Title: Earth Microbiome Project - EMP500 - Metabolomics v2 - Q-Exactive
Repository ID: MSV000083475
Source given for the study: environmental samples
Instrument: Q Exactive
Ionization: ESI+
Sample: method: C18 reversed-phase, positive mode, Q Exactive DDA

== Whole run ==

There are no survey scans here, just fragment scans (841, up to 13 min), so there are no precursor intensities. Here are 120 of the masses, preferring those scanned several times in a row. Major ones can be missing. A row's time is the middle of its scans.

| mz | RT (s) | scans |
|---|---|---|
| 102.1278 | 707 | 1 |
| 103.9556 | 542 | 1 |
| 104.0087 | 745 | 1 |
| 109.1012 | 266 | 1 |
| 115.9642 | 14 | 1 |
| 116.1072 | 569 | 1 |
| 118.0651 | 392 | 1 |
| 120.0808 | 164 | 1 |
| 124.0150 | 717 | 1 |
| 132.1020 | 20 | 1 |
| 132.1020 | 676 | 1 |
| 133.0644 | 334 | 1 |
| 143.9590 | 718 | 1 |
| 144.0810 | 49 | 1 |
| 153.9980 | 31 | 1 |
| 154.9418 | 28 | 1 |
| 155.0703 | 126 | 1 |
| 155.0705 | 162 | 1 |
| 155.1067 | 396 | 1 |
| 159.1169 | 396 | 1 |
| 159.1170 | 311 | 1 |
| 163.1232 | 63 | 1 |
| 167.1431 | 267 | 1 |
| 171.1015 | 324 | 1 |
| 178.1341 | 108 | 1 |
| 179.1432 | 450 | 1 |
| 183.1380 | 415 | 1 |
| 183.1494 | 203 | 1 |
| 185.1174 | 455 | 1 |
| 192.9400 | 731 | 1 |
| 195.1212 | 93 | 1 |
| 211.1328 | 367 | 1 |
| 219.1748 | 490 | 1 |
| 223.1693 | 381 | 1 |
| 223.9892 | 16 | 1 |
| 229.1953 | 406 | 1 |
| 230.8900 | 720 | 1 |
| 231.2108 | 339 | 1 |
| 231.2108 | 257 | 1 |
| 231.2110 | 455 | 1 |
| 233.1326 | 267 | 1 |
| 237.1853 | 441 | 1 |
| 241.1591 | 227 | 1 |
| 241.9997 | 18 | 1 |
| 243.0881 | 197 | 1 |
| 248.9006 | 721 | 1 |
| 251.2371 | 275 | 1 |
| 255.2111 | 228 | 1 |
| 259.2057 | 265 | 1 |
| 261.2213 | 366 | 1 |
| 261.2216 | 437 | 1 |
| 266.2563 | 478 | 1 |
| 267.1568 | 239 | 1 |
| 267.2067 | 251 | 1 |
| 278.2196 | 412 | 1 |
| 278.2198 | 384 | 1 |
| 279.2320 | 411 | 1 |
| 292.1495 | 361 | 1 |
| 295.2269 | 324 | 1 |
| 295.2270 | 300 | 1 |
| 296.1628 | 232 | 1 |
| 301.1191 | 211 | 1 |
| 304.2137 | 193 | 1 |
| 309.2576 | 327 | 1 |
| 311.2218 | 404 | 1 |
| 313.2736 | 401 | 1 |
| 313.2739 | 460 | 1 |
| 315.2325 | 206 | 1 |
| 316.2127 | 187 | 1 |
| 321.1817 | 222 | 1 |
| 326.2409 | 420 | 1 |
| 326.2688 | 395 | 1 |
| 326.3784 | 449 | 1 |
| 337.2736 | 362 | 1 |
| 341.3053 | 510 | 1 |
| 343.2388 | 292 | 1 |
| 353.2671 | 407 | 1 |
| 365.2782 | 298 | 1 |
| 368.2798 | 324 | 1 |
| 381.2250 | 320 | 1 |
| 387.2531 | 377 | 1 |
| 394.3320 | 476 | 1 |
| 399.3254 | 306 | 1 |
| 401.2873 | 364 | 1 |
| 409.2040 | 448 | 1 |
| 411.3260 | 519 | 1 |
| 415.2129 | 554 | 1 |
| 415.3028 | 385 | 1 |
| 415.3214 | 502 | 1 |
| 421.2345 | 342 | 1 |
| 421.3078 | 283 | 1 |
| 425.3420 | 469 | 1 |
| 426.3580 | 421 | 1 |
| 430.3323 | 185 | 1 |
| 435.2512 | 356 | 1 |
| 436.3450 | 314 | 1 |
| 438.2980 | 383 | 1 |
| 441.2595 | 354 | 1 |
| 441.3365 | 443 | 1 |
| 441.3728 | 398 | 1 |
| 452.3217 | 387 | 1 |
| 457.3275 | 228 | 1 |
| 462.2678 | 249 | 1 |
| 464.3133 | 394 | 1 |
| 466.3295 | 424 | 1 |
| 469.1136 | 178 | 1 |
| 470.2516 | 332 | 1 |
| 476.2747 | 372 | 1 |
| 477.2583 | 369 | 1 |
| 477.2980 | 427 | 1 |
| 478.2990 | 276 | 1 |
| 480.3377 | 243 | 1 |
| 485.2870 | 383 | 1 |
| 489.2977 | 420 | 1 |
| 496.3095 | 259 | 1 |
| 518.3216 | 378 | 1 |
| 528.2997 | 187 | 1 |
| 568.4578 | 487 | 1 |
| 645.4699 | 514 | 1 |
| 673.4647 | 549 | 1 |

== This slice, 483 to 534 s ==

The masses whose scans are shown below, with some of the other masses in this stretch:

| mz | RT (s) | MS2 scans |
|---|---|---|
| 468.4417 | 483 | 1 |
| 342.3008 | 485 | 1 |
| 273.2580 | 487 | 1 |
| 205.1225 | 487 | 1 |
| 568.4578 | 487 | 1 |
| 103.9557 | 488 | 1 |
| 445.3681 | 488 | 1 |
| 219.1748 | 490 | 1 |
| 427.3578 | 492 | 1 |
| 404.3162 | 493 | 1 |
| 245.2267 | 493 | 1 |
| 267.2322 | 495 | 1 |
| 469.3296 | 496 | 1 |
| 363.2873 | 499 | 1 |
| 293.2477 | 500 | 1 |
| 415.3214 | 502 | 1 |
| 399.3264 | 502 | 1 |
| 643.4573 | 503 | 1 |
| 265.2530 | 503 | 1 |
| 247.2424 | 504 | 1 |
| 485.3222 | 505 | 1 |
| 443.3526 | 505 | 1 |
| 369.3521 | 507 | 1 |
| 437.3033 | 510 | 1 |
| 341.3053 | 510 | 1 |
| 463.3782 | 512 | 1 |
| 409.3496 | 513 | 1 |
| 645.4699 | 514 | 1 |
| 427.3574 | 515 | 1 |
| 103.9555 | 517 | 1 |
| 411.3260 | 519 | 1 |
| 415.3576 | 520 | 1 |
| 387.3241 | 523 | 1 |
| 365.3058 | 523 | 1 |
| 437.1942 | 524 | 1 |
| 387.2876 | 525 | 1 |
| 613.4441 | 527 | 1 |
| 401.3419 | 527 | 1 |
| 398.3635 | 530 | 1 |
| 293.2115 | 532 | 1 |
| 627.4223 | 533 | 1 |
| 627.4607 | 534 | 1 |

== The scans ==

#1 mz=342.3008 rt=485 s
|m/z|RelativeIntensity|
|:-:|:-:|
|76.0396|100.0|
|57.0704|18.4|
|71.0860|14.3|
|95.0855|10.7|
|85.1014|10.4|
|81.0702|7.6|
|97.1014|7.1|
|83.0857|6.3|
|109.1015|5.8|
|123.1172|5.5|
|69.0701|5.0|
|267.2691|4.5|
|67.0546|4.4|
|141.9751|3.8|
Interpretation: Level 3: C20H39NO3 | [M+H]+ | N-Stearoylglycine or isomer | C(CCCCCCCCC)CCCCCCCC(=O)NCC(=O)O The spectrum does not place double bonds or branches. Compound class: Organic acids and derivatives / Carboxylic acids and derivatives.
Fragment ions:
- 57.0704 C4H9+
- 67.0546 C5H7+
- 69.0701 C5H9+
- 71.0860 C5H11+
- 76.0396 C2H6NO2+
- 81.0702 C6H9+
- 83.0857 C6H11+
- 85.1014 C6H13+
- 95.0855 C7H11+
- 97.1014 C7H13+
- 109.1015 C8H13+
- 123.1172 C9H15+
- 267.2691 C18H35O+ (C2H5NO2 lost)

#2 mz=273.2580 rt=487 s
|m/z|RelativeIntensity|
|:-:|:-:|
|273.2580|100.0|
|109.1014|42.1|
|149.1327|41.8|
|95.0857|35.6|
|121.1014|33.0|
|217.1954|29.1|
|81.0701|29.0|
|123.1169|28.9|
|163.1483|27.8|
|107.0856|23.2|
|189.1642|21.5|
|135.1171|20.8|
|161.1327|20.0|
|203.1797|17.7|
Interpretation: The ion is C20H33+.
Fragment ions:
- 81.0701 C6H9+
- 95.0857 C7H11+
- 107.0856 C8H11+
- 109.1014 C8H13+
- 123.1169 C9H15+
- 135.1171 C10H15+
- 149.1327 C11H17+
- 161.1327 C12H17+
- 163.1483 C12H19+
- 189.1642 C14H21+ (C6H12 lost)
- 203.1797 C15H23+ (C5H10 lost)
- 217.1954 C16H25+ (C4H8 lost)
- 273.2580 precursor

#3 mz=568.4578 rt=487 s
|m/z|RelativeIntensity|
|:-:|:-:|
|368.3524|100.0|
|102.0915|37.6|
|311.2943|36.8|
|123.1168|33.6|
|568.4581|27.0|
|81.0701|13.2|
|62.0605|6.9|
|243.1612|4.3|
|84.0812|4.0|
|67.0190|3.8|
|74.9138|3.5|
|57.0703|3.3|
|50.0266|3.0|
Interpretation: The ion is C33H62NO6+. Class: Fatty Acyls.
Fragment ions:
- 62.0605 C2H8NO+
- 81.0701 C6H9+
- 102.0915 C5H12NO+
- 123.1168 C9H15+
- 311.2943 C20H39O2+
- 368.3524 C23H46NO2+
- 568.4581 precursor

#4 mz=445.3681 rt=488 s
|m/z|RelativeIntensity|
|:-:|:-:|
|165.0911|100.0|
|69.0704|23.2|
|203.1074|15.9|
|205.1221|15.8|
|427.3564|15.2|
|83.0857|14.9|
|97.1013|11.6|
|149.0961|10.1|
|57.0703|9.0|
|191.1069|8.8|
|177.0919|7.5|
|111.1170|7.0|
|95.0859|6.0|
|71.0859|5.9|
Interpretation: The ion is C29H49O3+. Class: Prenol lipids.
Fragment ions:
- 57.0703 C4H9+
- 69.0704 C5H9+
- 71.0859 C5H11+
- 83.0857 C6H11+
- 95.0859 C7H11+
- 97.1013 C7H13+
- 111.1170 C8H15+
- 149.0961 C10H13O+
- 165.0911 C10H13O2+
- 177.0919 C11H13O2+
- 191.1069 C12H15O2+
- 203.1074 C13H15O2+
- 205.1221 C13H17O2+
- 427.3564 C29H47O2+ (H2O lost)

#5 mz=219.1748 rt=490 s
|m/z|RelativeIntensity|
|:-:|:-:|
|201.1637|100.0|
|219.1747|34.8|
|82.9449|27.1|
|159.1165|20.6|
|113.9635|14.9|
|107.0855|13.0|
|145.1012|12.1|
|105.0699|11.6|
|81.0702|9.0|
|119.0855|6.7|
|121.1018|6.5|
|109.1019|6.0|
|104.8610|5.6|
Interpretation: The ion is C15H23O+.
Fragment ions:
- 81.0702 C6H9+
- 105.0699 C8H9+
- 107.0855 C8H11+
- 109.1019 C8H13+
- 119.0855 C9H11+
- 145.1012 C11H13+ (C4H10O lost)
- 159.1165 C12H15+ (C3H8O lost)
- 201.1637 C15H21+ (H2O lost)
- 219.1747 precursor

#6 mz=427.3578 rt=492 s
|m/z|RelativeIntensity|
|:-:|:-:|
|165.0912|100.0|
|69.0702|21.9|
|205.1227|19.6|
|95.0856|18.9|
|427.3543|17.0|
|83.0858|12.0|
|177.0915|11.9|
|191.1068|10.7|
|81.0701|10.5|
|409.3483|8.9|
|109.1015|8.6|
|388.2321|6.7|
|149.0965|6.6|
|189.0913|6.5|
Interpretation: The ion is C29H47O2+. Class: Prenol lipids.
Fragment ions:
- 69.0702 C5H9+
- 81.0701 C6H9+
- 83.0858 C6H11+
- 95.0856 C7H11+
- 109.1015 C8H13+
- 149.0965 C10H13O+
- 165.0912 C10H13O2+
- 177.0915 C11H13O2+
- 189.0913 C12H13O2+
- 191.1068 C12H15O2+
- 205.1227 C13H17O2+
- 427.3543 precursor

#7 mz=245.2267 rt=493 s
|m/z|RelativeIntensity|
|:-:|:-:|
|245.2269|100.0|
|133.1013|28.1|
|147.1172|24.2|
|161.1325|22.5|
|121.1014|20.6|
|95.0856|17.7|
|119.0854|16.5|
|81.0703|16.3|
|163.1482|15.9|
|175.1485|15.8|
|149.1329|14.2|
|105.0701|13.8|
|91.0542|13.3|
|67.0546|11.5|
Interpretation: The ion is C18H29+.
Fragment ions:
- 67.0546 C5H7+
- 81.0703 C6H9+
- 91.0542 C7H7+
- 95.0856 C7H11+
- 105.0701 C8H9+
- 119.0854 C9H11+
- 133.1013 C10H13+
- 147.1172 C11H15+ (C7H14 lost)
- 149.1329 C11H17+ (C7H12 lost)
- 161.1325 C12H17+ (C6H12 lost)
- 163.1482 C12H19+ (C6H10 lost)
- 175.1485 C13H19+ (C5H10 lost)
- 245.2269 precursor

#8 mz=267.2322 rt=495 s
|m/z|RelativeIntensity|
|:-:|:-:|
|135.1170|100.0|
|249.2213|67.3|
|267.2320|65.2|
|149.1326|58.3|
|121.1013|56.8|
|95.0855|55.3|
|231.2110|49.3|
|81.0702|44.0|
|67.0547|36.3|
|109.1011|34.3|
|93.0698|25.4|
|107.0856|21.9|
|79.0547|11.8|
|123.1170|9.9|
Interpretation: The ion is C17H31O2+.
Fragment ions:
- 67.0547 C5H7+
- 79.0547 C6H7+
- 81.0702 C6H9+
- 93.0698 C7H9+
- 95.0855 C7H11+
- 107.0856 C8H11+
- 109.1011 C8H13+
- 123.1170 C9H15+
- 135.1170 C10H15+
- 149.1326 C11H17+
- 231.2110 C17H27+ (2 H2O lost)
- 249.2213 C17H29O+ (H2O lost)
- 267.2320 precursor

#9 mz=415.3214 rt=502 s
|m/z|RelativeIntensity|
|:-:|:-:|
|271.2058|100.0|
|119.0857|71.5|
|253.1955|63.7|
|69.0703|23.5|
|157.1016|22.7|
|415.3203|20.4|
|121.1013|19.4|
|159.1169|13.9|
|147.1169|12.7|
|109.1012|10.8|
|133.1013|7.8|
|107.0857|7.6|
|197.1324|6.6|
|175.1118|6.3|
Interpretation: C27H42O3, [M+H]+: diosgenin or an isomer (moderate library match). CC1CCC2(OC1)OC1CC3C4CC=C5CC(O)CCC5(C)C4CCC3(C)C1C2C. Compound class: Lipids and lipid-like molecules / Prenol lipids.
Fragment ions:
- 69.0703 C5H9+
- 107.0857 C8H11+
- 109.1012 C8H13+
- 133.1013 C10H13+
- 147.1169 C11H15+
- 157.1016 C12H13+
- 159.1169 C12H15+
- 175.1118 C12H15O+
- 197.1324 C15H17+
- 253.1955 C19H25+
- 271.2058 C19H27O+
- 415.3203 precursor

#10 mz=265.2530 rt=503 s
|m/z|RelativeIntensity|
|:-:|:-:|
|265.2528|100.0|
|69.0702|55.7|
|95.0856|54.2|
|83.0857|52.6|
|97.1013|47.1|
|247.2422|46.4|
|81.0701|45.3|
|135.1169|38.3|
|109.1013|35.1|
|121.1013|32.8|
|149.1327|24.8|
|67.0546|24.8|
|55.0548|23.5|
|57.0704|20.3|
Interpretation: The ion is C18H33O+. Class: Fatty Acyls.
Fragment ions:
- 55.0548 C4H7+
- 57.0704 C4H9+
- 67.0546 C5H7+
- 69.0702 C5H9+
- 81.0701 C6H9+
- 83.0857 C6H11+
- 95.0856 C7H11+
- 97.1013 C7H13+
- 109.1013 C8H13+
- 135.1169 C10H15+
- 149.1327 C11H17+
- 247.2422 C18H31+ (H2O lost)
- 265.2528 precursor

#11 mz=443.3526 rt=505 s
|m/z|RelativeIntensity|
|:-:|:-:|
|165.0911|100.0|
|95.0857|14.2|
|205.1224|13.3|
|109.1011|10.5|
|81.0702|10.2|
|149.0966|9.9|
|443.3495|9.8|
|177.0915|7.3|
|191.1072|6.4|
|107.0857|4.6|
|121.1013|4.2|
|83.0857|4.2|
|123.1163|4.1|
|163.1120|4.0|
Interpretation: The ion is C29H47O3+. Class: Prenol lipids.
Fragment ions:
- 81.0702 C6H9+
- 83.0857 C6H11+
- 95.0857 C7H11+
- 107.0857 C8H11+
- 109.1011 C8H13+
- 123.1163 C9H15+
- 149.0966 C10H13O+
- 163.1120 C11H15O+
- 165.0911 C10H13O2+
- 177.0915 C11H13O2+
- 191.1072 C12H15O2+
- 205.1224 C13H17O2+
- 443.3495 precursor

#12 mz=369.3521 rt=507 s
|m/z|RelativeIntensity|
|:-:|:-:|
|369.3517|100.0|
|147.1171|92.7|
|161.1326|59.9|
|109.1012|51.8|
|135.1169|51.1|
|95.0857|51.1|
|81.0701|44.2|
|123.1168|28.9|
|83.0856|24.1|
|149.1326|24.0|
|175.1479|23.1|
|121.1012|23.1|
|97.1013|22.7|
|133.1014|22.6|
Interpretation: The ion is C27H45+. Class: Steroids and steroid derivatives.
Fragment ions:
- 81.0701 C6H9+
- 83.0856 C6H11+
- 95.0857 C7H11+
- 97.1013 C7H13+
- 109.1012 C8H13+
- 123.1168 C9H15+
- 133.1014 C10H13+
- 135.1169 C10H15+
- 147.1171 C11H15+
- 149.1326 C11H17+
- 161.1326 C12H17+
- 175.1479 C13H19+
- 369.3517 precursor

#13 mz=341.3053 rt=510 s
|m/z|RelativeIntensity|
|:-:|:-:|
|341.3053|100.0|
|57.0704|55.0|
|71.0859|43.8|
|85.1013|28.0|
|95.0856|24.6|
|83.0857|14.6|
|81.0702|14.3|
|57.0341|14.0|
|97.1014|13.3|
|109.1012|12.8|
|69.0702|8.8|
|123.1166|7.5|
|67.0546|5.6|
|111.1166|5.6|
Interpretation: The ion is C21H41O3+. Class: Glycerolipids.
Fragment ions:
- 57.0341 C3H5O+
- 57.0704 C4H9+
- 67.0546 C5H7+
- 69.0702 C5H9+
- 71.0859 C5H11+
- 81.0702 C6H9+
- 83.0857 C6H11+
- 85.1013 C6H13+
- 95.0856 C7H11+
- 97.1014 C7H13+
- 109.1012 C8H13+
- 111.1166 C8H15+
- 123.1166 C9H15+
- 341.3053 precursor

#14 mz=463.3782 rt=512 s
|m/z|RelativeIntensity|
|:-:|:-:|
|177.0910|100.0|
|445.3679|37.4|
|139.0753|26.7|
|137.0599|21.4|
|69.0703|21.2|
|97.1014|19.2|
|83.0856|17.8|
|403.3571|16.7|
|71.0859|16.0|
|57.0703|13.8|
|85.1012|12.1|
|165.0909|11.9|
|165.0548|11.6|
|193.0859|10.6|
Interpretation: The ion is C29H51O4+.
Fragment ions:
- 57.0703 C4H9+
- 69.0703 C5H9+
- 71.0859 C5H11+
- 83.0856 C6H11+
- 85.1012 C6H13+
- 97.1014 C7H13+
- 137.0599 C8H9O2+
- 139.0753 C8H11O2+
- 165.0548 C9H9O3+
- 165.0909 C10H13O2+
- 177.0910 C11H13O2+
- 193.0859 C11H13O3+
- 403.3571 C27H47O2+ (C2H4O2 lost)
- 445.3679 C29H49O3+ (H2O lost)

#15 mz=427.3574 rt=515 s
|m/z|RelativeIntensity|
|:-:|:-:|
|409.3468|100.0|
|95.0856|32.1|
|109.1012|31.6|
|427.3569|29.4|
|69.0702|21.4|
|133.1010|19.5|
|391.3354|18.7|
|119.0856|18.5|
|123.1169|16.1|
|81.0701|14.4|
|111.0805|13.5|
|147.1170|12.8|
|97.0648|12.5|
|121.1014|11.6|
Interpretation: The ion is C29H47O2+. Class: Steroids and steroid derivatives.
Fragment ions:
- 69.0702 C5H9+
- 81.0701 C6H9+
- 95.0856 C7H11+
- 97.0648 C6H9O+
- 109.1012 C8H13+
- 111.0805 C7H11O+
- 119.0856 C9H11+
- 123.1169 C9H15+
- 133.1010 C10H13+
- 147.1170 C11H15+
- 391.3354 C29H43+ (2 H2O lost)
- 409.3468 C29H45O+ (H2O lost)
- 427.3569 precursor

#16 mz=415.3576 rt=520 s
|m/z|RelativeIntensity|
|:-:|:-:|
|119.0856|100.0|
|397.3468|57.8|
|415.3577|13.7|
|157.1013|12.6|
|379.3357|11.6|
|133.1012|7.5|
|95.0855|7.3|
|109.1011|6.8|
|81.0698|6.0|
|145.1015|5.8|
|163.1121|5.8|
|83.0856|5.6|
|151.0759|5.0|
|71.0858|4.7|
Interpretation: The ion is C28H47O2+. Class: Steroids and steroid derivatives.
Fragment ions:
- 71.0858 C5H11+
- 81.0698 C6H9+
- 83.0856 C6H11+
- 95.0855 C7H11+
- 109.1011 C8H13+
- 119.0856 C9H11+
- 133.1012 C10H13+
- 145.1015 C11H13+
- 151.0759 C9H11O2+
- 157.1013 C12H13+
- 163.1121 C11H15O+
- 379.3357 C28H43+ (2 H2O lost)
- 397.3468 C28H45O+ (H2O lost)
- 415.3577 precursor

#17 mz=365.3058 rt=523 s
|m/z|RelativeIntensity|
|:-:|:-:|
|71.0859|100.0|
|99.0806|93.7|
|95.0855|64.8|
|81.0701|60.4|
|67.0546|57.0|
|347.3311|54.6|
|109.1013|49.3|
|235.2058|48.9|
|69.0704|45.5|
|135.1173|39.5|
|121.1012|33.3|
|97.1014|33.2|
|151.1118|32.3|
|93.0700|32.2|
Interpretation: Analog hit: MG 16:1 | [M+H-H2O]+ | delta +54.0470 | +C4H6. That gives C23H41O3+. The formula is firmer than the structure.
Fragment ions:
- 67.0546 C5H7+
- 69.0704 C5H9+
- 71.0859 C5H11+
- 81.0701 C6H9+
- 93.0700 C7H9+
- 95.0855 C7H11+
- 97.1014 C7H13+
- 99.0806 C6H11O+
- 109.1013 C8H13+
- 135.1173 C10H15+
- 151.1118 C10H15O+
- 235.2058 C16H27O+

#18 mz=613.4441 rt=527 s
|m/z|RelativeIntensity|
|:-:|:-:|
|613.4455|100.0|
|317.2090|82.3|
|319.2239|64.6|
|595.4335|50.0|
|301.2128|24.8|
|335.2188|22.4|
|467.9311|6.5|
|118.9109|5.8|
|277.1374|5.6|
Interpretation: Likely formula C36H62O6 ([M+Na]+, ion C36H62NaO6+). Class: Fatty Acyls.
Fragment ions:
- 317.2090 C18H30NaO3+
- 319.2239 C18H32NaO3+
- 335.2188 C18H32NaO4+
- 595.4335 C36H60NaO5+ (H2O lost)
- 613.4455 precursor

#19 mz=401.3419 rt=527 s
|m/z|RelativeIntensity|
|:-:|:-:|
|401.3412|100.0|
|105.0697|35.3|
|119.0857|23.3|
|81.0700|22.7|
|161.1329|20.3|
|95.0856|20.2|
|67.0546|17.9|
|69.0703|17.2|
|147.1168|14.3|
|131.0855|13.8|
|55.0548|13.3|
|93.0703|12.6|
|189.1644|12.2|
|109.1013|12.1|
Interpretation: The ion is C27H45O2+.
Fragment ions:
- 55.0548 C4H7+
- 67.0546 C5H7+
- 69.0703 C5H9+
- 81.0700 C6H9+
- 93.0703 C7H9+
- 95.0856 C7H11+
- 105.0697 C8H9+
- 109.1013 C8H13+
- 119.0857 C9H11+
- 131.0855 C10H11+
- 147.1168 C11H15+
- 161.1329 C12H17+
- 189.1644 C14H21+
- 401.3412 precursor

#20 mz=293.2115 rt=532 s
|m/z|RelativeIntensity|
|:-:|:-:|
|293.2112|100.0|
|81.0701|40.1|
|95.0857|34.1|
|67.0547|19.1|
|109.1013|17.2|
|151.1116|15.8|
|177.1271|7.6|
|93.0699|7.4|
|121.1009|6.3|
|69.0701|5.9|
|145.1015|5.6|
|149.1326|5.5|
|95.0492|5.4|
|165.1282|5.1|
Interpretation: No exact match. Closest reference: FA 17:2;O ([M+H-H2O]+ 265.2162), shifted by +27.9949 (+CO). That gives C18H29O3+. Treat the relationship as a lead only.
Fragment ions:
- 67.0547 C5H7+
- 69.0701 C5H9+
- 81.0701 C6H9+
- 93.0699 C7H9+
- 95.0492 C6H7O+
- 95.0857 C7H11+
- 109.1013 C8H13+
- 145.1015 C11H13+
- 149.1326 C11H17+
- 151.1116 C10H15O+
- 165.1282 C11H17O+
- 177.1271 C12H17O+
- 293.2112 precursor

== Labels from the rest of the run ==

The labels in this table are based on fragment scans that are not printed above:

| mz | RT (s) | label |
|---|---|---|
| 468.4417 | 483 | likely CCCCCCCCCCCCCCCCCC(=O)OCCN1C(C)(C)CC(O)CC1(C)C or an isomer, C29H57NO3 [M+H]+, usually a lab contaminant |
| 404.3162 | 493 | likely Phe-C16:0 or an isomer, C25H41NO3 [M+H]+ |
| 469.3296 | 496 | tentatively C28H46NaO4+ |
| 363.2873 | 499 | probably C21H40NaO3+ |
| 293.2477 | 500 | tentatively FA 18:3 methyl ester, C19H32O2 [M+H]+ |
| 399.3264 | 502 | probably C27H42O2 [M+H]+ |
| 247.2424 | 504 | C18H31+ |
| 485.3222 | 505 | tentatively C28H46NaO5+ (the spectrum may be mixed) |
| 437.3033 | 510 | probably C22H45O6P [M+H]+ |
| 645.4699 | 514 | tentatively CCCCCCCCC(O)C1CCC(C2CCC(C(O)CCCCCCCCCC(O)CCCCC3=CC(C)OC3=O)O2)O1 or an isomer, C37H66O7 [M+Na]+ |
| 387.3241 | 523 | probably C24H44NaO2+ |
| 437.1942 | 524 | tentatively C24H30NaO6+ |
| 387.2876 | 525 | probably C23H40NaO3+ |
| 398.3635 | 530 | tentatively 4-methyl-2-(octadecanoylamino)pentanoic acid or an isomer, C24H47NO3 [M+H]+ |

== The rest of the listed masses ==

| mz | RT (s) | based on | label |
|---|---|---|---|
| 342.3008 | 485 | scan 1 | tentatively N-Stearoylglycine or an isomer, C20H39NO3 [M+H]+ |
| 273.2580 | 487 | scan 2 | C20H33+ |
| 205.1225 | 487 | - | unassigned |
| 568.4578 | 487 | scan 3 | C33H62NO6+ |
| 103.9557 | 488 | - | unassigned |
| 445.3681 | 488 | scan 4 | C29H49O3+ |
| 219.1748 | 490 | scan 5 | C15H23O+ |
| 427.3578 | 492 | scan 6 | C29H47O2+ |
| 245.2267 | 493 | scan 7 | C18H29+ |
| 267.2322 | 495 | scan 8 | C17H31O2+ |
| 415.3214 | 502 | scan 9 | tentatively diosgenin or an isomer, C27H42O3 [M+H]+ |
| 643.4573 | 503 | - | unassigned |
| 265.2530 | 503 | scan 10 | C18H33O+ |
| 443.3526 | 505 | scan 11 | C29H47O3+ |
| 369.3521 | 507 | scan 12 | C27H45+ |
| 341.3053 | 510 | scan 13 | C21H41O3+ |
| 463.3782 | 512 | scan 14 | C29H51O4+ |
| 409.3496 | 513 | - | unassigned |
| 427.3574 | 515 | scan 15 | C29H47O2+ |
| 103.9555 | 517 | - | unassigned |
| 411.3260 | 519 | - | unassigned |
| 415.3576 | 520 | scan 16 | C28H47O2+ |
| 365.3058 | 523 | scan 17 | C23H41O3+ |
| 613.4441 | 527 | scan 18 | probably C36H62O6 [M+Na]+ |
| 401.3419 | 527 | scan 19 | C27H45O2+ |
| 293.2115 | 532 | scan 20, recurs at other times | C18H29O3+ (perhaps background, or a peak's tail) |
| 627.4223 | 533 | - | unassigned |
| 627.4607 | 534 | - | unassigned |